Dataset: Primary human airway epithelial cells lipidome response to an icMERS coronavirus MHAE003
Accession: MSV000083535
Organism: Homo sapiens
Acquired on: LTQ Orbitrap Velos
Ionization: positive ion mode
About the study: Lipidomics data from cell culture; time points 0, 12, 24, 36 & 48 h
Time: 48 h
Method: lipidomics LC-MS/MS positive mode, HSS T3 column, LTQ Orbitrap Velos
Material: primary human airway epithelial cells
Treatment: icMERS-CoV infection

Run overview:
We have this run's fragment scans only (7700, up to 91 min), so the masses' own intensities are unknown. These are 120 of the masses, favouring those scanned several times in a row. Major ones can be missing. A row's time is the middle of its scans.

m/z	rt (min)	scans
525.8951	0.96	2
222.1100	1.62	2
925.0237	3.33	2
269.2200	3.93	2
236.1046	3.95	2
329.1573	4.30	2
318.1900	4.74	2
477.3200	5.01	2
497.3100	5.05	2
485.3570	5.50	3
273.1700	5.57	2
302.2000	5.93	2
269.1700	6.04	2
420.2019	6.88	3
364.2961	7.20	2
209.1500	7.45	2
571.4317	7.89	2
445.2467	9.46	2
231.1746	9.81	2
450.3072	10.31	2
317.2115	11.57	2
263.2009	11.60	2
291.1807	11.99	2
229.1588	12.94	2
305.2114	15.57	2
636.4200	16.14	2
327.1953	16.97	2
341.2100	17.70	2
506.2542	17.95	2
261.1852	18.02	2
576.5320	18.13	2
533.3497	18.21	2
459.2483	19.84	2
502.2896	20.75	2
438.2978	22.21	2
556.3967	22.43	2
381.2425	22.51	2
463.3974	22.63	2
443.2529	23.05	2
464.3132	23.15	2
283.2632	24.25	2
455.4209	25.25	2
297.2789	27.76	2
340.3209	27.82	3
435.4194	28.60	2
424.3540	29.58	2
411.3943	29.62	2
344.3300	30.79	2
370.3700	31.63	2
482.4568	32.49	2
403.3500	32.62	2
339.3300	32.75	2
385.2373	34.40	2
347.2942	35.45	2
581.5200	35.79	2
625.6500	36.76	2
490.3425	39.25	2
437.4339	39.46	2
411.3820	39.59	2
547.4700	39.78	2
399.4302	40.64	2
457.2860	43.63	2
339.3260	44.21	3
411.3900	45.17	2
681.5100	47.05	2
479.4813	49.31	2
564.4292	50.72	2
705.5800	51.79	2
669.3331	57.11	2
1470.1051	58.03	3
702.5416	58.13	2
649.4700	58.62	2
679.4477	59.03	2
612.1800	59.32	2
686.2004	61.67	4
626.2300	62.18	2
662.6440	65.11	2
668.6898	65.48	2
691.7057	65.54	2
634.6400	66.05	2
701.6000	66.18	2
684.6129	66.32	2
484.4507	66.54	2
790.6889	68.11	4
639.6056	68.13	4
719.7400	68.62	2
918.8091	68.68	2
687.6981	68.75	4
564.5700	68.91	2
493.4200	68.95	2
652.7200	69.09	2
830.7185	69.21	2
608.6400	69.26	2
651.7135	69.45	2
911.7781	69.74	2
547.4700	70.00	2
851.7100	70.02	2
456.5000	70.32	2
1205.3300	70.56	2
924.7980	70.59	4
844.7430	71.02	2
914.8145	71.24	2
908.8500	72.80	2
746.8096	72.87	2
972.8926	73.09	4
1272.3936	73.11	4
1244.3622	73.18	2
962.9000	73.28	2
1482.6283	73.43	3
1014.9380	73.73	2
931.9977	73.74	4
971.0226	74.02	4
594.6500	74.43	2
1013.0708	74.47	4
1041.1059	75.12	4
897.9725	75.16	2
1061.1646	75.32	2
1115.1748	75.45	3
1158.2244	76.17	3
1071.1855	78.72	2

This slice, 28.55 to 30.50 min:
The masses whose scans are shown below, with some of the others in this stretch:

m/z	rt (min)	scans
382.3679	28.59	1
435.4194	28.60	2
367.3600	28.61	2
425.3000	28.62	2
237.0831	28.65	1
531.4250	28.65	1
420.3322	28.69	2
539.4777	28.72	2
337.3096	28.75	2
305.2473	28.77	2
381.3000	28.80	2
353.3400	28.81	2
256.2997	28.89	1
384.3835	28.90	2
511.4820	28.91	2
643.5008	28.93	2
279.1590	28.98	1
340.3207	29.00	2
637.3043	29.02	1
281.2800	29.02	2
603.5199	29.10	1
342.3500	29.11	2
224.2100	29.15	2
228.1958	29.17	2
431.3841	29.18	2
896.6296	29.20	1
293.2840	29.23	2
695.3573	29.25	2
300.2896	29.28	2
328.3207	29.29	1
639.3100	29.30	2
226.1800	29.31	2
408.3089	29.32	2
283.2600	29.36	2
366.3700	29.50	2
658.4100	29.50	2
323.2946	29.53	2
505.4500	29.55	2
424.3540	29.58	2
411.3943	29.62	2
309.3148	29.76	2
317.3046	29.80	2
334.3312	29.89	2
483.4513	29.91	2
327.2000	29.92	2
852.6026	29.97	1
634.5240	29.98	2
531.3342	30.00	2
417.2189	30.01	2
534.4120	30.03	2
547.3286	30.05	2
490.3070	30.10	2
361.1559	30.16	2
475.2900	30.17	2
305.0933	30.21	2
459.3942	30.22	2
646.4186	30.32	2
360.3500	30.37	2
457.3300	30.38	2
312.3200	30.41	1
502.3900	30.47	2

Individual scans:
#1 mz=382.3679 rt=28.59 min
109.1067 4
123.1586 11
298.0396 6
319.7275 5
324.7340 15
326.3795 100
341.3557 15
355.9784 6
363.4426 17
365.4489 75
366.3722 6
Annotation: Tentative composition C24H48NO2+.

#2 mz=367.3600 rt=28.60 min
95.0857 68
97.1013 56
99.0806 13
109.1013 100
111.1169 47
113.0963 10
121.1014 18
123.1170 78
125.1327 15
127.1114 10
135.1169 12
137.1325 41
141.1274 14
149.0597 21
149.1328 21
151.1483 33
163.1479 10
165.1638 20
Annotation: By mass alone: 123.1170 C9H15+, 111.1169 C8H15+, 109.1013 C8H13+, 97.1013 C7H13+, 95.0857 C7H11+. No formula scored well. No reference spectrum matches.

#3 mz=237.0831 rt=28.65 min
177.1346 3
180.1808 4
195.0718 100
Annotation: Likely inorganic or metal-containing ion. A better scan would help confirm this. Estimated probability 0.91.

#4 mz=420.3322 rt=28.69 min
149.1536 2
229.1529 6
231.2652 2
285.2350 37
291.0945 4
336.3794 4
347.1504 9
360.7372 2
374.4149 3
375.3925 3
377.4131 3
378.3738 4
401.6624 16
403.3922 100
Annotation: Tentative composition C22H46NO6+. A better scan would help confirm this.

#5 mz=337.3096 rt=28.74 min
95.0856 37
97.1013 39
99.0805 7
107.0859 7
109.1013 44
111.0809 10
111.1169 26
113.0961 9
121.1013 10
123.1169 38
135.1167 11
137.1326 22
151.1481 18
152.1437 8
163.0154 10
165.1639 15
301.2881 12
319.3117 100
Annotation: Neutral losses: 2 H2O to 301.2881. Fragments: 109.1013 C8H13+, 97.1013 C7H13+. Ion formula C22H41O2+; adduct and structure open. Estimated probability 0.94.

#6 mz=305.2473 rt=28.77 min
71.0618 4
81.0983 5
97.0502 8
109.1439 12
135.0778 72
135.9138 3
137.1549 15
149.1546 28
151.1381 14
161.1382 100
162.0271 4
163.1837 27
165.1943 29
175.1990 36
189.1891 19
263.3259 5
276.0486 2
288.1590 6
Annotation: Ion formula C20H33O2+; adduct and structure open. A better scan would help confirm this. Some main peaks are unassigned, so the spectrum may be mixed.

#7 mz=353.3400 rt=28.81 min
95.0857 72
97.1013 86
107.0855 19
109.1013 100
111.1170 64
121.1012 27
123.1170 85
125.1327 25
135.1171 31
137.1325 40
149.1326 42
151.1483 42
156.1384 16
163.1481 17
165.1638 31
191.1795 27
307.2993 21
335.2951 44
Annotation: Neutral losses: C2H6O to 307.2993. Assigned product ions: 123.1170 C9H15+, 109.1013 C8H13+, 97.1013 C7H13+, 95.0857 C7H11+. Ion C23H45O2+, likely [M+H]+ of C23H44O2; structure open. Estimated probability 0.89.

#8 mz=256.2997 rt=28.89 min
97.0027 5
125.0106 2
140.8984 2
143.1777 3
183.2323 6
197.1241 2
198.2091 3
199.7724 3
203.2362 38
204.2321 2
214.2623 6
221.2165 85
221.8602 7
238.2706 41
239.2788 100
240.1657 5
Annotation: Tentative composition C17H38N+. Some main peaks are unassigned, so the spectrum may be mixed.

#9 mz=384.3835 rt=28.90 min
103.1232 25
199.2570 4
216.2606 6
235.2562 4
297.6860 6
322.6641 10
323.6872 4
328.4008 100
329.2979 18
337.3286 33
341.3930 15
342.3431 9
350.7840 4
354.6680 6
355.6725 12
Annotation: Ion formula C24H50NO2+; adduct and structure open. Some main peaks are unassigned, so the spectrum may be mixed.

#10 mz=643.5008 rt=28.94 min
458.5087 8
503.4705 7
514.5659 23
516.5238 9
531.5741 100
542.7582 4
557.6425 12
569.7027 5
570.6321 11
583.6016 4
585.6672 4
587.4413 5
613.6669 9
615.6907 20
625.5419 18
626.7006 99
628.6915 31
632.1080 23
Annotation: Likely inorganic or metal-containing ion. A better scan would help confirm this. Estimated probability 0.73.

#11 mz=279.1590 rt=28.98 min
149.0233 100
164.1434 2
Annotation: [M+H]+ of C16H22O4; a weak lead is Dibutyl phthalate, CCCCOC(=O)c1ccccc1C(=O)OCCCC or something close to it. Estimated probability 0.52. Likely class: Benzene and substituted derivatives.

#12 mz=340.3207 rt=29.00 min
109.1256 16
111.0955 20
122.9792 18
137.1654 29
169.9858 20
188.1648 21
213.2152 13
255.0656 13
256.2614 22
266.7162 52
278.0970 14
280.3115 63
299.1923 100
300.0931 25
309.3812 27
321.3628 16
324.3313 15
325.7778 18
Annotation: Tentative composition C21H42NO2+. Some main peaks are unassigned, so the spectrum may be mixed.

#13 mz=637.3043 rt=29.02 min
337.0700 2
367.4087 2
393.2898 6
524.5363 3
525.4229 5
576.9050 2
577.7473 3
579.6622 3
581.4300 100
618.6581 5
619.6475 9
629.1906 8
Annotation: Tentative composition C33H51O8P2+. A better scan would help confirm this.

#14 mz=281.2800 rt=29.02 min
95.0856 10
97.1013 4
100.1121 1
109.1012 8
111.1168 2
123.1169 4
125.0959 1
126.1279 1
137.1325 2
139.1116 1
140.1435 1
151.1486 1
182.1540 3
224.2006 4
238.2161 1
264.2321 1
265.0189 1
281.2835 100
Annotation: No formula scored well. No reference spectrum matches.

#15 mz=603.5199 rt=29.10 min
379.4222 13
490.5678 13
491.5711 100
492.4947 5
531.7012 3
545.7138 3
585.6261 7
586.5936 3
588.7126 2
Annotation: Likely inorganic or metal-containing ion. A better scan would help confirm this. Estimated probability 0.62.

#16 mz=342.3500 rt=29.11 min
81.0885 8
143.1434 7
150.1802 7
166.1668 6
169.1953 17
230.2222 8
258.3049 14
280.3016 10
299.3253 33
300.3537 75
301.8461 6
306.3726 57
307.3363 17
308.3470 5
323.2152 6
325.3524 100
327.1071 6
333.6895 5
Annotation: Neutral losses: HCl to 306.3726. By mass alone: 169.1953 C12H25+. No formula scored well. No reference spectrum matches.

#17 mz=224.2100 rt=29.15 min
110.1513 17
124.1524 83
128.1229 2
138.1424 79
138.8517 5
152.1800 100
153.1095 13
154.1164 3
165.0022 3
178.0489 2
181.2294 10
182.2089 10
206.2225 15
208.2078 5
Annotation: Tentative composition C13H26N3+. A better scan would help confirm this. Some main peaks are unassigned, so the spectrum may be mixed.

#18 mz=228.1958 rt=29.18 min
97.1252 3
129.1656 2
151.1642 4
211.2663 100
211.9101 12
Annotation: Tentative composition C13H26NO2+. Some main peaks are unassigned, so the spectrum may be mixed.

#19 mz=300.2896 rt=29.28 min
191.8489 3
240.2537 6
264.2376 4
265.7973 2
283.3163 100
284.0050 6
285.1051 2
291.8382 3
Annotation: Ion formula C18H38NO2+; adduct and structure open. Some main peaks are unassigned, so the spectrum may be mixed.

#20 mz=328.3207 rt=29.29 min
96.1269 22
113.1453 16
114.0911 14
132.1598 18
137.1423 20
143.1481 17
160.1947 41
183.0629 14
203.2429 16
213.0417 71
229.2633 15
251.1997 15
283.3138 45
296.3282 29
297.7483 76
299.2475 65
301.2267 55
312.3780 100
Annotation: Ion formula C20H42NO2+; adduct and structure open. Some main peaks are unassigned, so the spectrum may be mixed.

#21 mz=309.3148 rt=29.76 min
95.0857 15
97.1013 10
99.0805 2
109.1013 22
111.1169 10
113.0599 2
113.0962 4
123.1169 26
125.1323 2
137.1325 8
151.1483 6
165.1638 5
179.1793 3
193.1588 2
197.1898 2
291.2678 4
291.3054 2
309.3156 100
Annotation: Assigned product ions: 137.1325 C10H17+, 123.1169 C9H15+, 111.1169 C8H15+, 109.1013 C8H13+, 97.1013 C7H13+, 95.0857 C7H11+. Ion formula C21H41O+; adduct and structure open. Estimated probability 1.00.

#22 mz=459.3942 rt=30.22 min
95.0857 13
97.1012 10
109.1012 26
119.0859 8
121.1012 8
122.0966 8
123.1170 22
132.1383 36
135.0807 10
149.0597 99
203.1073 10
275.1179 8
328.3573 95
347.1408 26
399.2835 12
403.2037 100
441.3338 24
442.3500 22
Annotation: By mass alone: 132.1383 C7H18NO+, 123.1170 C9H15+, 109.1012 C8H13+, 97.1012 C7H13+, 95.0857 C7H11+. No formula scored well. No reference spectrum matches.

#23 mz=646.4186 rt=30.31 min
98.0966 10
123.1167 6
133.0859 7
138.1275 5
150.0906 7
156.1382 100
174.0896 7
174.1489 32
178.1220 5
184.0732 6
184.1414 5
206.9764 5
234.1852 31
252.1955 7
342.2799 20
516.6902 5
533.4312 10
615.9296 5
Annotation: By mass alone: 138.1275 C9H16N+, 123.1167 C9H15+, 98.0966 C6H12N+. Ranked ion formulas (unconfirmed): C33H60NO11+ 0.09. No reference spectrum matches.

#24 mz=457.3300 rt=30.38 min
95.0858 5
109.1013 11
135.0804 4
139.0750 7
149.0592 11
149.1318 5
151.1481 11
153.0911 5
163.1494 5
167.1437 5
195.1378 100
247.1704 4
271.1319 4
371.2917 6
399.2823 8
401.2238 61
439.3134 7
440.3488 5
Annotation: Tentative composition C29H45O4+. A better scan would help confirm this. Estimated probability 0.66.

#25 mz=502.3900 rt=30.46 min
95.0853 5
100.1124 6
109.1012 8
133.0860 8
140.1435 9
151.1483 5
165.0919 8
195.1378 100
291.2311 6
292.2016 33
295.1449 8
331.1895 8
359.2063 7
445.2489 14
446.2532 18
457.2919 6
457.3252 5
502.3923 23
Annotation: By mass alone: 151.1483 C11H19+, 140.1435 C9H18N+, 109.1012 C8H13+, 100.1124 C6H14N+. Ranked ion formulas (unconfirmed): C31H52NO4+ 0.32. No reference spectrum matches.

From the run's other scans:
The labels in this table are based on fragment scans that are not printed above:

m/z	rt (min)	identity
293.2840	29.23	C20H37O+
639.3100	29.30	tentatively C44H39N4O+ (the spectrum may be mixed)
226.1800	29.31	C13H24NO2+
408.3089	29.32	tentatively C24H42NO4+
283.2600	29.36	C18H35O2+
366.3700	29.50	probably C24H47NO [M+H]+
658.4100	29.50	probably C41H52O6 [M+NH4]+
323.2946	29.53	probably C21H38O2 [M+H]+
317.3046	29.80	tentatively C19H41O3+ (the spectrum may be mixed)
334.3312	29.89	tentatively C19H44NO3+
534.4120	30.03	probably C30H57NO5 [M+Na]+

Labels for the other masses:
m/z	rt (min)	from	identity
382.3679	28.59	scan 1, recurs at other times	tentatively C24H48NO2+ (perhaps background, or a peak's tail)
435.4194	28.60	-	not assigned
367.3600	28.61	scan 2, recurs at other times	not assigned (perhaps background, or a peak's tail)
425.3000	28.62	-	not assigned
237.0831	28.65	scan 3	probably an inorganic or metal-containing ion
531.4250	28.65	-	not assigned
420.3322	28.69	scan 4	tentatively C22H46NO6+
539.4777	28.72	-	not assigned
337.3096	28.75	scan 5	C22H41O2+
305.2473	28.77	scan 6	probably C20H33O2+ (the spectrum may be mixed)
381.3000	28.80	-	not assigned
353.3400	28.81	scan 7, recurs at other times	probably C23H44O2 [M+H]+ (perhaps background, or a peak's tail)
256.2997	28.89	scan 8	tentatively C17H38N+ (the spectrum may be mixed)
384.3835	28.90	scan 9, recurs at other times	probably C24H50NO2+ (the spectrum may be mixed) (perhaps background, or a peak's tail)
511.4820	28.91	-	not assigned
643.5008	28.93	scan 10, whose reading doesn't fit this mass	not assigned
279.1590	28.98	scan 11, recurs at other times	tentatively Dibutyl phthalate or an isomer, C16H22O4 [M+H]+, usually a lab contaminant (perhaps background, or a peak's tail)
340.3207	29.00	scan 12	tentatively C21H42NO2+ (the spectrum may be mixed)
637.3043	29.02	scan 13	tentatively C33H51O8P2+
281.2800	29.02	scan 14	not assigned
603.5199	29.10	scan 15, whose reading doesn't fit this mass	not assigned
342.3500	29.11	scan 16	not assigned
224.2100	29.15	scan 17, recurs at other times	tentatively C13H26N3+ (the spectrum may be mixed) (perhaps background, or a peak's tail)
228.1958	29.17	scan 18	tentatively C13H26NO2+ (the spectrum may be mixed)
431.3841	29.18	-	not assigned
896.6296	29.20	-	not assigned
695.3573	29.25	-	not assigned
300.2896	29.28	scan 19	probably C18H38NO2+ (the spectrum may be mixed)
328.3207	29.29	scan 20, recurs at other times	probably C20H42NO2+ (the spectrum may be mixed) (perhaps background, or a peak's tail)
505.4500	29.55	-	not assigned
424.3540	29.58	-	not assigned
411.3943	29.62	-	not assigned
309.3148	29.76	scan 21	C21H41O+
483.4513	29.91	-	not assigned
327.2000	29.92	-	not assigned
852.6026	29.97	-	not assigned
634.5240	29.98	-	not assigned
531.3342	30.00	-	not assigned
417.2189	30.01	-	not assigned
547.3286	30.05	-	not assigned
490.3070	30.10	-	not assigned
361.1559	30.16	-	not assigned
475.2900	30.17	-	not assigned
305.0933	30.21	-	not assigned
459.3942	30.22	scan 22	not assigned
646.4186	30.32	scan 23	not assigned
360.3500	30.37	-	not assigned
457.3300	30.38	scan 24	tentatively C29H45O4+
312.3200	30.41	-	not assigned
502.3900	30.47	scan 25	not assigned